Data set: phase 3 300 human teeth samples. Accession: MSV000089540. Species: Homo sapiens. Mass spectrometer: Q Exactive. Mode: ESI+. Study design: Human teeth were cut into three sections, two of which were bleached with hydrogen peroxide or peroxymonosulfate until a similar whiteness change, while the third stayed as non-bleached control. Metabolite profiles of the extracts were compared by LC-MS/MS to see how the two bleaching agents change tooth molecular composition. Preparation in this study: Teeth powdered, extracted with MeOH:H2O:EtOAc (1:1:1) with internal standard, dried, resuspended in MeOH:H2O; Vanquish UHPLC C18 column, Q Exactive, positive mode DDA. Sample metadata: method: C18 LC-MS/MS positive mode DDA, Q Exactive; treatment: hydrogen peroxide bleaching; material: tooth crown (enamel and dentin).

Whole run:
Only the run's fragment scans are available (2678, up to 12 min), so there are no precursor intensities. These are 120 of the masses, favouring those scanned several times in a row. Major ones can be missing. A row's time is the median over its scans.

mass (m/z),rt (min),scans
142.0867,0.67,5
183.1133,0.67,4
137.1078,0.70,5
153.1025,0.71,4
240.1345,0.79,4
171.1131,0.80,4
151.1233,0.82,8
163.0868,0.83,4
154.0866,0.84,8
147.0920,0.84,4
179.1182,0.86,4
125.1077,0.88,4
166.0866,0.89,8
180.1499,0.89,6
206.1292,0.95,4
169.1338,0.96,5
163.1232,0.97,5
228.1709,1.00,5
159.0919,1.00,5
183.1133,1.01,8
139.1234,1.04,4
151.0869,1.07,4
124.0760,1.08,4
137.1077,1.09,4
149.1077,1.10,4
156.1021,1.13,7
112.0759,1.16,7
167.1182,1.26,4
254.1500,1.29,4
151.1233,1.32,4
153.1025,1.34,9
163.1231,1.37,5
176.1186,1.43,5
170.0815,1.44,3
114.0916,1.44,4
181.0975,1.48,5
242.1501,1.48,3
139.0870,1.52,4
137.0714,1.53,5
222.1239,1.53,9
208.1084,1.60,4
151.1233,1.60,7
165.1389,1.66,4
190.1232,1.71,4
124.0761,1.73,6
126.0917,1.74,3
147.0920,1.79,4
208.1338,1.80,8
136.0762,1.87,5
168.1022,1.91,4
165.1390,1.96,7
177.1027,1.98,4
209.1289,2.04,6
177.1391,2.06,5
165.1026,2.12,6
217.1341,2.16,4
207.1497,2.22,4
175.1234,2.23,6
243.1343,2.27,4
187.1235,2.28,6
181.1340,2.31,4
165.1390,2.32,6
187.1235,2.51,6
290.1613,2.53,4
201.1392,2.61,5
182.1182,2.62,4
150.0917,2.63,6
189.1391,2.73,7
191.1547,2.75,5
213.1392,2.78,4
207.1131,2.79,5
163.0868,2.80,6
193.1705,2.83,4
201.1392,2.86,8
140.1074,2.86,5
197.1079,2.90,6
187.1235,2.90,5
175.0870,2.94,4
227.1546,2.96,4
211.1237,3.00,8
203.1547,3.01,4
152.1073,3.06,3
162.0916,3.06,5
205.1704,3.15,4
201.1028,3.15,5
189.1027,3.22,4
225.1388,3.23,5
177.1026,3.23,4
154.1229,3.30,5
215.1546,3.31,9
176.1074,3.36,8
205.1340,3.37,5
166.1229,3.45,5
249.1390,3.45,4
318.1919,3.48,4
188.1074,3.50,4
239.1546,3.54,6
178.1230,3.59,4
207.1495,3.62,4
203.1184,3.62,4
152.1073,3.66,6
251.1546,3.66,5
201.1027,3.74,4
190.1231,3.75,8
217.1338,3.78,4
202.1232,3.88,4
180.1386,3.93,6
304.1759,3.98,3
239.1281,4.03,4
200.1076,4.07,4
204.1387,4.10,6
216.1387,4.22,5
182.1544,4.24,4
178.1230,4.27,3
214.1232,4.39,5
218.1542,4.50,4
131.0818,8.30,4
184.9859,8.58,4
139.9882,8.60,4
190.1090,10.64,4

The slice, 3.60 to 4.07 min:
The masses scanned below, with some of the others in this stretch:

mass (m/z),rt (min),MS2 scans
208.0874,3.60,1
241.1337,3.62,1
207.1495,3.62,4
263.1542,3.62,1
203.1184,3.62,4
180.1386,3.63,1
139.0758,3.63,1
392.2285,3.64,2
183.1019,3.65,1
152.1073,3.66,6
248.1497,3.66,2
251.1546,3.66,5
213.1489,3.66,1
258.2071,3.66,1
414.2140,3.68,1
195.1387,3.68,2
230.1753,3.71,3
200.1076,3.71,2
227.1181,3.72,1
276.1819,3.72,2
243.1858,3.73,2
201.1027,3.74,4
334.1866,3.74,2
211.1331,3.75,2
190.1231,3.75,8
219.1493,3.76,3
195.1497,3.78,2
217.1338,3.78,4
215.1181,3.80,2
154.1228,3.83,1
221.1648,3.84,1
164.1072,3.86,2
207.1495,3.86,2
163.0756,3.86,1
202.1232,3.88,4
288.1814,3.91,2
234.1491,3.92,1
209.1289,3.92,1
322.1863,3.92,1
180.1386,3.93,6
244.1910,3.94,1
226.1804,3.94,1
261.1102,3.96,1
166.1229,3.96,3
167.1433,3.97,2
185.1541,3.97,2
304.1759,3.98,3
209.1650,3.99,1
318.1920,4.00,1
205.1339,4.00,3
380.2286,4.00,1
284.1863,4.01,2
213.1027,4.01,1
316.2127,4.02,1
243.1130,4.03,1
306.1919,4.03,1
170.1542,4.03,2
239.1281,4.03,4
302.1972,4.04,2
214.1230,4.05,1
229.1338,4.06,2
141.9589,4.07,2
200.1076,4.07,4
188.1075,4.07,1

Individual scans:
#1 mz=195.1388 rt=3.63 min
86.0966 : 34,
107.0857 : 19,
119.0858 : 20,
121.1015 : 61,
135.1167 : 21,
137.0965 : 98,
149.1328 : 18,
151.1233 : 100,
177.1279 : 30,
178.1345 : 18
Precursor loses H2O to 177.1279, CH2O2 to 149.1328, C2H4O2 to 135.1167. Small ions: 151.1233 C9H15N2+, 149.1328 C11H17+, 137.0965 C9H13O+, 135.1167 C10H15+, 121.1015 C9H13+, 119.0858 C9H11+, 107.0857 C8H11+, 86.0966 C5H12N+. Often a marker: 86.0966 (leucine or isoleucine immonium); isomers are possible.

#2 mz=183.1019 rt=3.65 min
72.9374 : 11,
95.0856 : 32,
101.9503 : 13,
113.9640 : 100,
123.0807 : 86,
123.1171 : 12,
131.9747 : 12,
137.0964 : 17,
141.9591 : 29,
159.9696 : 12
Ion C10H15O3+, likely [M+H]+ of C10H14O3; structure open.

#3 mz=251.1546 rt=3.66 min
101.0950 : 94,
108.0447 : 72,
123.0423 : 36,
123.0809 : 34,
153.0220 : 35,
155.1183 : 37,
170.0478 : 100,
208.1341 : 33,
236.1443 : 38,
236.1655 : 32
Tentative composition C17H19N2+. This scan alone may not settle the call. Some main peaks are unassigned, so the spectrum may be mixed.

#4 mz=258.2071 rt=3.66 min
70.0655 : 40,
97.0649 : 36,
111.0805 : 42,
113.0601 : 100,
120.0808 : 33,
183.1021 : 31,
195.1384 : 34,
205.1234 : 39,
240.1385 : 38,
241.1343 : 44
Tentative composition C14H28NO3+.

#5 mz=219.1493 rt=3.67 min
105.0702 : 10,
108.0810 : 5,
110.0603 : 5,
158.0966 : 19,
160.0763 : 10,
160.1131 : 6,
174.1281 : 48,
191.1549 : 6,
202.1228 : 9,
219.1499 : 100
Ion C13H19N2O+, likely [M+H]+ of C13H18N2O; structure open. Confidence 0.83.
Peaks:
  m/z 105.0702 C8H9+
  m/z 108.0810 C7H10N+
  m/z 110.0603 C6H8NO+
  m/z 158.0966 C11H12N+ (loss of C2H7NO)
  m/z 160.0763 C10H10NO+ (loss of C3H9N)
  m/z 160.1131 C11H14N+ (loss of C2H5NO)
  m/z 174.1281 C12H16N+ (loss of CH3NO)
  m/z 191.1549 C12H19N2+ (loss of CO)
  m/z 202.1228 C13H16NO+ (loss of NH3)
  m/z 219.1499 precursor

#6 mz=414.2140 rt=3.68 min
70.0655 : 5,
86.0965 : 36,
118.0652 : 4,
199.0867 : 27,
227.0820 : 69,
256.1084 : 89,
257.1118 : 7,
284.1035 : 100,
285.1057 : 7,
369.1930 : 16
The ion is C21H28N5O4+. Confidence 0.99. Likely class: Carboxylic acids and derivatives.
Peaks:
  m/z 70.0655 C4H8N+
  m/z 86.0965 C5H12N+
  m/z 118.0652 C8H8N+
  m/z 199.0867 C12H11N2O+
  m/z 227.0820 C13H11N2O2+
  m/z 256.1084 C14H14N3O2+
  m/z 284.1035 C15H14N3O3+
  m/z 369.1930 C20H25N4O3+ (loss of CH3NO)

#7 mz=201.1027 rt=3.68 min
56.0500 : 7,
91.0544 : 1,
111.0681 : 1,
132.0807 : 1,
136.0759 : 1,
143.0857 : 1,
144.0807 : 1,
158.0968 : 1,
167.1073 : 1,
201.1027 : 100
Tentative composition C12H13N2O+. Confidence 0.71.
Peaks:
  m/z 56.0500 C3H6N+
  m/z 91.0544 C7H7+
  m/z 132.0807 C9H10N+ (loss of C3H3NO)
  m/z 136.0759 C8H10NO+ (loss of C4H3N)
  m/z 143.0857 C11H11+ (loss of CH2N2O)
  m/z 144.0807 C10H10N+ (loss of C2H3NO)
  m/z 158.0968 C11H12N+ (loss of HNCO)
  m/z 201.1027 precursor

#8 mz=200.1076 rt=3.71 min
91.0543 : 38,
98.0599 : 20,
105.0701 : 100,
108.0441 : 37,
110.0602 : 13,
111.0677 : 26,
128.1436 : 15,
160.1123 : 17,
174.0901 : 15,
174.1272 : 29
Tentative composition C13H14NO+. Confidence 0.85.
Peaks:
  m/z 91.0543 C7H7+
  m/z 98.0599 C5H8NO+
  m/z 105.0701 C8H9+ (loss of C5H5NO)
  m/z 108.0441 C6H6NO+ (loss of C7H8)
  m/z 110.0602 C6H8NO+ (loss of C7H6)

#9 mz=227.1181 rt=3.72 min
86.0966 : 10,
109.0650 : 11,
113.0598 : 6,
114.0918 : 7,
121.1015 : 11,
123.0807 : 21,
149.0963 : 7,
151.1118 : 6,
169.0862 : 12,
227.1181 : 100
Tentative composition C14H15N2O+. Confidence 0.53.
Peaks:
  m/z 109.0650 C7H9O+
  m/z 123.0807 C8H11O+
  m/z 149.0963 C10H13O+ (loss of C4H2N2)
  m/z 227.1181 precursor

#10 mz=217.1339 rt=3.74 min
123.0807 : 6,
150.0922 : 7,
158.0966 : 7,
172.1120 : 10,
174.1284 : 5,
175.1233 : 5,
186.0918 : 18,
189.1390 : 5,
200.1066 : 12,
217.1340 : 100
Ion C13H17N2O+, likely [M+H]+ of C13H16N2O; structure open. Confidence 0.72.
Peaks:
  m/z 123.0807 C8H11O+ (loss of C5H6N2)
  m/z 150.0922 C9H12NO+ (loss of C4H5N)
  m/z 158.0966 C11H12N+ (loss of C2H5NO)
  m/z 172.1120 C12H14N+ (loss of CH3NO)
  m/z 174.1284 C12H16N+ (loss of HNCO)
  m/z 175.1233 C11H15N2+ (loss of C2H2O)
  m/z 186.0918 C12H12NO+ (loss of CH5N)
  m/z 189.1390 C12H17N2+ (loss of CO)
  m/z 200.1066 C13H14NO+ (loss of NH3)
  m/z 217.1340 precursor

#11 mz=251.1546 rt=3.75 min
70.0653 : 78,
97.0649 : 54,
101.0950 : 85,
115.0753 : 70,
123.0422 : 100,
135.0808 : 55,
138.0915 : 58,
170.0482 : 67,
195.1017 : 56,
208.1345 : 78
Tentative composition C17H19N2+. This scan alone may not settle the call. Some main peaks are unassigned, so the spectrum may be mixed.

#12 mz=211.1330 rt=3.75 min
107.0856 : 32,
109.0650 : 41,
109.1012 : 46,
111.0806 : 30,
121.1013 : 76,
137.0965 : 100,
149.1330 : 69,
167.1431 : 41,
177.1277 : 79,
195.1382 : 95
Precursor loses CO2 to 167.1431. Small ions: 167.1431 C11H19O+, 149.1330 C11H17+, 137.0965 C9H13O+, 121.1013 C9H13+, 111.0806 C7H11O+, 109.1012 C8H13+, 109.0650 C7H9O+, 107.0856 C8H11+.

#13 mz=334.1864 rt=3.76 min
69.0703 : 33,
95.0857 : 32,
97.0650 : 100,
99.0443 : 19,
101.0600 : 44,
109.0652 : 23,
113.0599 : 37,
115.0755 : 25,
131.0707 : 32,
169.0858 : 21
Ion C15H28NO7+, likely [M+NH4]+ of C15H24O7; structure open. Confidence 0.90.
Structure candidates for C15H24O7 [M+NH4]+, most likely first:
  CC1(C)OCC(C2OC(C)(C)OC2C2OC(C)(C)OC2=O)O1, p=0.11
  other, p=0.89
Peaks:
  m/z 69.0703 C5H9+
  m/z 95.0857 C7H11+
  m/z 97.0650 C6H9O+
  m/z 99.0443 C5H7O2+
  m/z 101.0600 C5H9O2+
  m/z 109.0652 C7H9O+
  m/z 113.0599 C6H9O2+
  m/z 115.0755 C6H11O2+
  m/z 131.0707 C6H11O3+
  m/z 169.0858 C9H13O3+

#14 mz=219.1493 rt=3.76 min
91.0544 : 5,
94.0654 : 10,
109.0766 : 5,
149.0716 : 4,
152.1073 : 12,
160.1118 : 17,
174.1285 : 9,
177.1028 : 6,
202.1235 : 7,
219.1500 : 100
Ion C13H19N2O+, likely [M+H]+ of C13H18N2O; structure open. Confidence 0.81.
Peaks:
  m/z 91.0544 C7H7+
  m/z 94.0654 C6H8N+
  m/z 109.0766 C6H9N2+
  m/z 149.0716 C8H9N2O+ (loss of C5H10)
  m/z 152.1073 C9H14NO+ (loss of C4H5N)
  m/z 160.1118 C11H14N+ (loss of C2H5NO)
  m/z 174.1285 C12H16N+ (loss of CH3NO)
  m/z 177.1028 C10H13N2O+ (loss of C3H6)
  m/z 202.1235 C13H16NO+ (loss of NH3)
  m/z 219.1500 precursor

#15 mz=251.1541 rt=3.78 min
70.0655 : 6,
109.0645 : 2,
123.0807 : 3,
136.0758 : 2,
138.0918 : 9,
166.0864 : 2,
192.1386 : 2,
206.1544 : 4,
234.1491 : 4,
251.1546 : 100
Tentative composition C17H19N2+. This scan alone may not settle the call.

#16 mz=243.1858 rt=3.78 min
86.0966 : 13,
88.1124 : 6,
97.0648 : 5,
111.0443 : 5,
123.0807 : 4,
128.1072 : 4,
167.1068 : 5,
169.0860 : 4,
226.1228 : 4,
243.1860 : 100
Small ions: 86.0966 C5H12N+. Often a marker: 86.0966 (leucine or isoleucine immonium); isomers are possible.

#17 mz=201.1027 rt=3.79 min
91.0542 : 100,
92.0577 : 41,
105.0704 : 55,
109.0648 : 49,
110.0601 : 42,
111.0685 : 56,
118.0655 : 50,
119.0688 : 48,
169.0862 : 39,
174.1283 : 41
Ion C12H13N2O+, likely [M+H]+ of C12H12N2O; structure open. This scan alone may not settle the call. Confidence 0.83.
Structure candidates for C12H12N2O [M+H]+, most likely first:
  4-benzylidene-2-ethyl-1H-imidazol-5-one, CCC1=NC(=Cc2ccccc2)C(=O)N1, p=0.34
  other, p=0.66
Peaks:
  m/z 91.0542 C7H7+
  m/z 105.0704 C8H9+ (loss of C4H4N2O)
  m/z 109.0648 C7H9O+ (loss of C5H4N2)
  m/z 110.0601 C6H8NO+ (loss of C6H5N)
  m/z 118.0655 C8H8N+ (loss of C4H5NO)

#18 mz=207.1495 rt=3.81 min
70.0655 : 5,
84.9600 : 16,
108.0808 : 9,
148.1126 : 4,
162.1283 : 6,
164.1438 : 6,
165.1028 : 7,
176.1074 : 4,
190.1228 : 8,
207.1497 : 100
Ion C12H19N2O+, likely [M+H]+ of C12H18N2O; structure open. Confidence 0.82.
Peaks:
  m/z 70.0655 C4H8N+
  m/z 108.0808 C7H10N+ (loss of C5H9NO)
  m/z 148.1126 C10H14N+ (loss of C2H5NO)
  m/z 162.1283 C11H16N+ (loss of CH3NO)
  m/z 164.1438 C11H18N+ (loss of HNCO)
  m/z 165.1028 C9H13N2O+ (loss of C3H6)
  m/z 176.1074 C11H14NO+ (loss of CH5N)
  m/z 190.1228 C12H16NO+ (loss of NH3)
  m/z 207.1497 precursor

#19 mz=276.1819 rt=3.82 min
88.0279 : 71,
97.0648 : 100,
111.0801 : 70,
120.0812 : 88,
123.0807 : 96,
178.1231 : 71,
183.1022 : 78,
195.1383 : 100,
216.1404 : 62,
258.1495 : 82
Tentative composition C13H26NO5+. This scan alone may not settle the call. Confidence 0.82.
Peaks:
  m/z 97.0648 C6H9O+
  m/z 111.0801 C7H11O+
  m/z 123.0807 C8H11O+
  m/z 178.1231 C11H16NO+
  m/z 183.1022 C10H15O3+
  m/z 195.1383 C12H19O2+

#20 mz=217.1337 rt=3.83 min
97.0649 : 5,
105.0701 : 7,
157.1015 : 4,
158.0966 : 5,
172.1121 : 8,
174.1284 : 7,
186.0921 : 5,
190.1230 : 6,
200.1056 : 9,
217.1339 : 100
Tentative composition C13H17N2O+. Confidence 0.66.
Peaks:
  m/z 97.0649 C6H9O+
  m/z 105.0701 C8H9+
  m/z 157.1015 C12H13+ (loss of CH4N2O)
  m/z 158.0966 C11H12N+ (loss of C2H5NO)
  m/z 172.1121 C12H14N+ (loss of CH3NO)
  m/z 174.1284 C12H16N+ (loss of HNCO)
  m/z 186.0921 C12H12NO+ (loss of CH5N)
  m/z 190.1230 C12H16NO+ (loss of HCN)
  m/z 217.1339 precursor

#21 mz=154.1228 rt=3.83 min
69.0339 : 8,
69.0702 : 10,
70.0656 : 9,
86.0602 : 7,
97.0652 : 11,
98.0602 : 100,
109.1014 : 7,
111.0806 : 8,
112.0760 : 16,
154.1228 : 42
The ion is C9H16NO+. Confidence 1.00.
Peaks:
  m/z 69.0339 C4H5O+ (loss of C5H11N)
  m/z 69.0702 C5H9+ (loss of C4H7NO)
  m/z 70.0656 C4H8N+ (loss of C5H8O)
  m/z 86.0602 C4H8NO+ (loss of C5H8)
  m/z 97.0652 C6H9O+ (loss of C3H7N)
  m/z 98.0602 C5H8NO+ (loss of C4H8)
  m/z 109.1014 C8H13+ (loss of CH3NO)
  m/z 111.0806 C7H11O+ (loss of C2H5N)
  m/z 112.0760 C6H10NO+ (loss of C3H6)
  m/z 154.1228 precursor

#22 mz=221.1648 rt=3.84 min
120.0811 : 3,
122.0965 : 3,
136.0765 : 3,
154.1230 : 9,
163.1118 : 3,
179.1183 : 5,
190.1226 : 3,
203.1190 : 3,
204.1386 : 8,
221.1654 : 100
Tentative composition C13H21N2O+. Confidence 0.54.
Peaks:
  m/z 120.0811 C8H10N+
  m/z 122.0965 C8H12N+ (loss of C5H9NO)
  m/z 136.0765 C8H10NO+ (loss of C5H11N)
  m/z 154.1230 C9H16NO+ (loss of C4H5N)
  m/z 163.1118 C11H15O+ (loss of C2H6N2)
  m/z 179.1183 C10H15N2O+ (loss of C3H6)
  m/z 190.1226 C12H16NO+ (loss of CH5N)
  m/z 204.1386 C13H18NO+ (loss of NH3)
  m/z 221.1654 precursor

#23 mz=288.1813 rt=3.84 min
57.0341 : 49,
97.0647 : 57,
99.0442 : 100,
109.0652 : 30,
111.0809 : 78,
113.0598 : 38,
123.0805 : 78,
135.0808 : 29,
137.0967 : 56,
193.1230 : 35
Ion C14H26NO5+, likely [M+NH4]+ of C14H22O5; structure open. Confidence 0.85.
Peaks:
  m/z 57.0341 C3H5O+
  m/z 97.0647 C6H9O+
  m/z 99.0442 C5H7O2+
  m/z 109.0652 C7H9O+
  m/z 111.0809 C7H11O+
  m/z 113.0598 C6H9O2+
  m/z 123.0805 C8H11O+
  m/z 135.0808 C9H11O+
  m/z 137.0967 C9H13O+
  m/z 193.1230 C12H17O2+

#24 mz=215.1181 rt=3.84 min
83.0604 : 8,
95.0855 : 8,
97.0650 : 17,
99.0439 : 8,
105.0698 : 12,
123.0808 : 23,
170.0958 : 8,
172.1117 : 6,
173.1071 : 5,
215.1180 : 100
The ion is C13H15N2O+. Confidence 0.97.
Peaks:
  m/z 83.0604 C4H7N2+
  m/z 95.0855 C7H11+
  m/z 97.0650 C6H9O+
  m/z 105.0698 C8H9+
  m/z 123.0808 C8H11O+ (loss of C5H4N2)
  m/z 170.0958 C12H12N+ (loss of CH3NO)
  m/z 172.1117 C12H14N+ (loss of HNCO)
  m/z 173.1071 C11H13N2+ (loss of C2H2O)
  m/z 215.1180 precursor

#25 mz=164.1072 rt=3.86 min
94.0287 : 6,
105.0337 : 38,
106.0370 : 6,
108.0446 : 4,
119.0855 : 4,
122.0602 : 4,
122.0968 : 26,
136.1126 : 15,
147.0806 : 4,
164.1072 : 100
The ion is C10H14NO+. Confidence 1.00.
Peaks:
  m/z 94.0287 C5H4NO+ (loss of C5H10)
  m/z 105.0337 C7H5O+ (loss of C3H9N)
  m/z 108.0446 C6H6NO+ (loss of C4H8)
  m/z 119.0855 C9H11+ (loss of CH3NO)
  m/z 122.0602 C7H8NO+ (loss of C3H6)
  m/z 122.0968 C8H12N+ (loss of C2H2O)
  m/z 136.1126 C9H14N+ (loss of CO)
  m/z 147.0806 C10H11O+ (loss of NH3)
  m/z 164.1072 precursor

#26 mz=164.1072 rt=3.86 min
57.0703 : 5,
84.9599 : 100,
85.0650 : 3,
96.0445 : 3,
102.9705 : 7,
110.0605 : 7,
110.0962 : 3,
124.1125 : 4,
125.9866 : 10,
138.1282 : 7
The ion is C10H14NO+. This scan alone may not settle the call. Some main peaks are unassigned, so the spectrum may be mixed.

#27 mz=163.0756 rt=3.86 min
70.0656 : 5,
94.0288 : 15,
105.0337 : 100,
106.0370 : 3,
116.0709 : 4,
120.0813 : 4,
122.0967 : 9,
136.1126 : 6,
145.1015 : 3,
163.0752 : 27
Ion C10H11O2+, likely [M+H]+ of C10H10O2; structure open. Confidence 0.80.
Peaks:
  m/z 105.0337 C7H5O+ (loss of C3H6O)
  m/z 163.0752 precursor

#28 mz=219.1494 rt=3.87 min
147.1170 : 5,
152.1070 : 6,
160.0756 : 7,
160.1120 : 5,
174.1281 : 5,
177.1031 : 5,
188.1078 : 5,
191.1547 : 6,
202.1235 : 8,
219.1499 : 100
Tentative composition C13H19N2O+. Confidence 0.57.
Peaks:
  m/z 147.1170 C11H15+ (loss of C2H4N2O)
  m/z 152.1070 C9H14NO+ (loss of C4H5N)
  m/z 160.0756 C10H10NO+ (loss of C3H9N)
  m/z 160.1120 C11H14N+ (loss of C2H5NO)
  m/z 174.1281 C12H16N+ (loss of CH3NO)
  m/z 177.1031 C10H13N2O+ (loss of C3H6)
  m/z 188.1078 C12H14NO+ (loss of CH5N)
  m/z 191.1547 C12H19N2+ (loss of CO)
  m/z 202.1235 C13H16NO+ (loss of NH3)
  m/z 219.1499 precursor

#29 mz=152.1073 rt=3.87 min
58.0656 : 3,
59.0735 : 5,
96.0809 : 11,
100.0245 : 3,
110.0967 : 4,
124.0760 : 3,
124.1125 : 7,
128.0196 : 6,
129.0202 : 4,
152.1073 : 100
Tentative composition C9H14NO+. Confidence 0.88.
Peaks:
  m/z 58.0656 C3H8N+ (loss of C6H6O)
  m/z 96.0809 C6H10N+ (loss of C3H4O)
  m/z 110.0967 C7H12N+ (loss of C2H2O)
  m/z 124.0760 C7H10NO+ (loss of C2H4)
  m/z 124.1125 C8H14N+ (loss of CO)
  m/z 152.1073 precursor

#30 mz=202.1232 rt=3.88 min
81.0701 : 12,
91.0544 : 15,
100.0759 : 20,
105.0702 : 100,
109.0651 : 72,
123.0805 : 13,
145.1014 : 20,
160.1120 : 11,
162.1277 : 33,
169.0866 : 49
Tentative composition C13H16NO+. Confidence 0.60.
Peaks:
  m/z 81.0701 C6H9+
  m/z 91.0544 C7H7+
  m/z 100.0759 C5H10NO+
  m/z 105.0702 C8H9+ (loss of C5H7NO)
  m/z 109.0651 C7H9O+ (loss of C6H7N)
  m/z 123.0805 C8H11O+ (loss of C5H5N)
  m/z 145.1014 C11H13+ (loss of C2H3NO)
  m/z 160.1120 C11H14N+ (loss of C2H2O)

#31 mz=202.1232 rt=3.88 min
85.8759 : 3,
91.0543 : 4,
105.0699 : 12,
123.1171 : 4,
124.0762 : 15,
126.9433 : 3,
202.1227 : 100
The ion is C13H16NO+. Confidence 0.93.
Peaks:
  m/z 91.0543 C7H7+
  m/z 105.0699 C8H9+ (loss of C5H7NO)
  m/z 124.0762 C7H10NO+ (loss of C6H6)
  m/z 202.1227 precursor

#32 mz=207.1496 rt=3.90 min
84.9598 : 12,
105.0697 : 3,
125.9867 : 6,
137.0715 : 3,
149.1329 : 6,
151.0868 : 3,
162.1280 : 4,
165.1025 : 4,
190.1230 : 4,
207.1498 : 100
Ion C12H19N2O+, likely [M+H]+ of C12H18N2O; structure open. This scan alone may not settle the call. Confidence 0.78.
Peaks:
  m/z 105.0697 C8H9+
  m/z 137.0715 C7H9N2O+ (loss of C5H10)
  m/z 149.1329 C11H17+ (loss of CH2N2O)
  m/z 151.0868 C8H11N2O+ (loss of C4H8)
  m/z 162.1280 C11H16N+ (loss of CH3NO)
  m/z 165.1025 C9H13N2O+ (loss of C3H6)
  m/z 190.1230 C12H16NO+ (loss of NH3)
  m/z 207.1498 precursor

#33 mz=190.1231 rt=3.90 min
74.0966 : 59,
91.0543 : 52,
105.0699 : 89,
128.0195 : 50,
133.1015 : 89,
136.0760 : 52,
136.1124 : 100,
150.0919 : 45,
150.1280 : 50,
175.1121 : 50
The ion is C12H16NO+. This scan alone may not settle the call. Confidence 0.97.
Peaks:
  m/z 74.0966 C4H12N+
  m/z 91.0543 C7H7+ (loss of C5H9NO)
  m/z 105.0699 C8H9+ (loss of C4H7NO)
  m/z 133.1015 C10H13+ (loss of C2H3NO)
  m/z 136.0760 C8H10NO+ (loss of C4H6)
  m/z 136.1124 C9H14N+ (loss of C3H2O)
  m/z 150.0919 C9H12NO+ (loss of C3H4)

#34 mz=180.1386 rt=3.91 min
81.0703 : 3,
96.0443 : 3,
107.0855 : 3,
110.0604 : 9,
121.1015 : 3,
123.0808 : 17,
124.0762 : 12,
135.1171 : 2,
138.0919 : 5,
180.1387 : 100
The ion is C11H18NO+. Confidence 1.00.
Peaks:
  m/z 81.0703 C6H9+ (loss of C5H9NO)
  m/z 96.0443 C5H6NO+ (loss of C6H12)
  m/z 107.0855 C8H11+ (loss of C3H7NO)
  m/z 110.0604 C6H8NO+ (loss of C5H10)
  m/z 121.1015 C9H13+ (loss of C2H5NO)
  m/z 123.0808 C8H11O+ (loss of C3H7N)
  m/z 124.0762 C7H10NO+ (loss of C4H8)
  m/z 135.1171 C10H15+ (loss of CH3NO)
  m/z 138.0919 C8H12NO+ (loss of C3H6)
  m/z 180.1387 precursor

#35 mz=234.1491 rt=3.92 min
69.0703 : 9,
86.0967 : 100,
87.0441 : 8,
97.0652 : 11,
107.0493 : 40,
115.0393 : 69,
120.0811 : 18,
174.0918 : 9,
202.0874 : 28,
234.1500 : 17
The ion is C14H20NO2+. Confidence 1.00.
Peaks:
  m/z 69.0703 C5H9+
  m/z 86.0967 C5H12N+
  m/z 87.0441 C4H7O2+
  m/z 97.0652 C6H9O+
  m/z 107.0493 C7H7O+
  m/z 120.0811 C8H10N+
  m/z 174.0918 C11H12NO+ (loss of C3H8O)
  m/z 234.1500 precursor

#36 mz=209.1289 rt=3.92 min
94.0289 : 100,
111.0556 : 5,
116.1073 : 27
The ion is C11H17N2O2+. Confidence 1.00.
Peaks:
  m/z 94.0289 C5H4NO+
  m/z 111.0556 C5H7N2O+ (loss of C6H10O)
  m/z 116.1073 C6H14NO+ (loss of C5H3NO)

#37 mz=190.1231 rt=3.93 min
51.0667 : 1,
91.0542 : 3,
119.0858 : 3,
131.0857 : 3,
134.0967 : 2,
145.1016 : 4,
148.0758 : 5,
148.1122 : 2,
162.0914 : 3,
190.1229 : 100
The ion is C12H16NO+. Confidence 0.99.
Peaks:
  m/z 91.0542 C7H7+ (loss of C5H9NO)
  m/z 119.0858 C9H11+ (loss of C3H5NO)
  m/z 131.0857 C10H11+ (loss of C2H5NO)
  m/z 134.0967 C9H12N+ (loss of C3H4O)
  m/z 145.1016 C11H13+ (loss of CH3NO)
  m/z 148.0758 C9H10NO+ (loss of C3H6)
  m/z 148.1122 C10H14N+ (loss of C2H2O)
  m/z 162.0914 C10H12NO+ (loss of C2H4)
  m/z 190.1229 precursor

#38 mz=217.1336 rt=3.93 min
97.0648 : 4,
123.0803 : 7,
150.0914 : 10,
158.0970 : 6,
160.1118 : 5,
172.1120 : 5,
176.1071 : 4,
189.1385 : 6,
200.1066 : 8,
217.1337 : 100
The ion is C13H17N2O+. Confidence 0.96.
Peaks:
  m/z 97.0648 C6H9O+
  m/z 123.0803 C8H11O+ (loss of C5H6N2)
  m/z 150.0914 C9H12NO+ (loss of C4H5N)
  m/z 158.0970 C11H12N+ (loss of C2H5NO)
  m/z 160.1118 C11H14N+ (loss of C2H3NO)
  m/z 172.1120 C12H14N+ (loss of CH3NO)
  m/z 176.1071 C11H14NO+ (loss of C2H3N)
  m/z 189.1385 C12H17N2+ (loss of CO)
  m/z 200.1066 C13H14NO+ (loss of NH3)
  m/z 217.1337 precursor

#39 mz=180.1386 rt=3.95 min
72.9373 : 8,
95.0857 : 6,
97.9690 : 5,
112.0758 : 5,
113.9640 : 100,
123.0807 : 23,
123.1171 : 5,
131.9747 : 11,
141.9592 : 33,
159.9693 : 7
Tentative composition C11H18NO+. Some main peaks are unassigned, so the spectrum may be mixed.

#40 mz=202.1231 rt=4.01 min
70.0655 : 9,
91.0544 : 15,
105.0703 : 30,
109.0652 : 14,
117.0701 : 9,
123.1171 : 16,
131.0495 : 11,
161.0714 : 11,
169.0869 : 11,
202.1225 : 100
Tentative composition C13H16NO+. Confidence 0.89.
Peaks:
  m/z 70.0655 C4H8N+
  m/z 91.0544 C7H7+
  m/z 105.0703 C8H9+ (loss of C5H7NO)
  m/z 109.0652 C7H9O+ (loss of C6H7N)
  m/z 117.0701 C9H9+ (loss of C4H7NO)
  m/z 131.0495 C9H7O+ (loss of C4H9N)
  m/z 202.1225 precursor

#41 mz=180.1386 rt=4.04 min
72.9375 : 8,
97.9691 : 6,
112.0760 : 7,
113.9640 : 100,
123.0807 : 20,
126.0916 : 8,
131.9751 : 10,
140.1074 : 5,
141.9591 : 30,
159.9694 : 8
Tentative composition C11H18NO+. Some main peaks are unassigned, so the spectrum may be mixed.

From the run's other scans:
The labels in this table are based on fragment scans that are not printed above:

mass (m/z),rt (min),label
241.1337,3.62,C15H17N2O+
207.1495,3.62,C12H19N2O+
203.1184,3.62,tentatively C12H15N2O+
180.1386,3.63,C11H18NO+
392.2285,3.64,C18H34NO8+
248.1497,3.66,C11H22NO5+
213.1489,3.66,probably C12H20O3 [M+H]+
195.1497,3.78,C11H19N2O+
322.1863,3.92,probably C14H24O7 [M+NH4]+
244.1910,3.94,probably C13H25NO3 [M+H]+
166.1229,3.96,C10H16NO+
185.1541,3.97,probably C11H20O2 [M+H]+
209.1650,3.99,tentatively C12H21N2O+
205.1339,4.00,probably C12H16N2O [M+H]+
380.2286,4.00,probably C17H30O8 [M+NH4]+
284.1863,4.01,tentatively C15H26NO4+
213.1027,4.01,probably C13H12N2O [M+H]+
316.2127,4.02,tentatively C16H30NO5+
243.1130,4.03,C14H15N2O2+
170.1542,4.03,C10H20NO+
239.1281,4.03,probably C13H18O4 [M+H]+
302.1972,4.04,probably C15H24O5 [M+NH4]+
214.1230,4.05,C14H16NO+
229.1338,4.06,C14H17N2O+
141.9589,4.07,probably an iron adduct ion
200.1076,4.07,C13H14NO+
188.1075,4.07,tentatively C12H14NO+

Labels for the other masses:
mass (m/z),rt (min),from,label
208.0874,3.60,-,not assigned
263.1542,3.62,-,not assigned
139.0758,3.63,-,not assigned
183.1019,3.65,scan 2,probably C10H14O3 [M+H]+
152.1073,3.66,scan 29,tentatively C9H14NO+
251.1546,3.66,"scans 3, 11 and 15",tentatively C17H19N2+ (the spectrum may be mixed)
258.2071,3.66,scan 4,tentatively C14H28NO3+
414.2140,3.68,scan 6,C21H28N5O4+
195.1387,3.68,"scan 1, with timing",probably [M+H-H2O]+ of the molecule that gives 213.1489 (C12H20O3)
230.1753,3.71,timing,probably [M+NH4]+ of the molecule that gives 213.1489 (C12H20O3)
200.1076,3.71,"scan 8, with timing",probably [M+H-NH3]+ of the molecule that gives 217.1338 (C13H16N2O)
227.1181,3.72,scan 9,tentatively C14H15N2O+
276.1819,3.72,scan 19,tentatively C13H26NO5+
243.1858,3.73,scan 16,not assigned
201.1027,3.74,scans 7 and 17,probably C12H12N2O [M+H]+
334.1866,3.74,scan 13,probably C15H24O7 [M+NH4]+
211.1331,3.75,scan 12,not assigned
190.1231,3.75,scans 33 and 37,probably C12H16NO+
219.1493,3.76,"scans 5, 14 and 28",probably C13H18N2O [M+H]+
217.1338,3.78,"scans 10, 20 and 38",probably C13H16N2O [M+H]+
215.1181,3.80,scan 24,C13H15N2O+
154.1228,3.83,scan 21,C9H16NO+
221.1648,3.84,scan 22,tentatively C13H21N2O+
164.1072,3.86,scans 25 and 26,C10H14NO+
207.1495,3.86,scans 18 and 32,probably C12H18N2O [M+H]+
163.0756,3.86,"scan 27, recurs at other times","probably C10H10O2 [M+H]+ (perhaps background, or a peak's tail)"
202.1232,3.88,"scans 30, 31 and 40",tentatively C13H16NO+
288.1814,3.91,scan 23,probably C14H22O5 [M+NH4]+
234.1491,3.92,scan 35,C14H20NO2+
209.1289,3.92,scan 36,C11H17N2O2+
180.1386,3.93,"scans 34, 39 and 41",C11H18NO+
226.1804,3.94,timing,probably [M+H-H2O]+ of the molecule that gives 244.1910 (C13H25NO3)
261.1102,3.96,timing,probably [M+Na]+ of the molecule that gives 239.1281 (C13H18O4)
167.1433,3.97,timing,probably [M+H-H2O]+ of the molecule that gives 185.1541 (C11H20O2)
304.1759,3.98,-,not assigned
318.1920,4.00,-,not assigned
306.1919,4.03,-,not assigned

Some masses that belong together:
- At 3.66 min, 3 masses probably come from one molecule, C12H20O3: 213.1489 [M+H]+, 230.1753 [M+NH4]+ and 195.1387 [M+H-H2O]+.
- At 3.78 min, 2 masses probably come from one molecule, C13H16N2O: 217.1338 [M+H]+ and 200.1076 [M+H-NH3]+.
- At 3.94 min, 2 masses probably come from one molecule, C13H25NO3: 244.1910 [M+H]+ and 226.1804 [M+H-H2O]+.
- At 3.97 min, 2 masses probably come from one molecule, C11H20O2: 185.1541 [M+H]+ and 167.1433 [M+H-H2O]+.
- At 4.03 min, 2 masses probably come from one molecule, C13H18O4: 239.1281 [M+H]+ and 261.1102 [M+Na]+.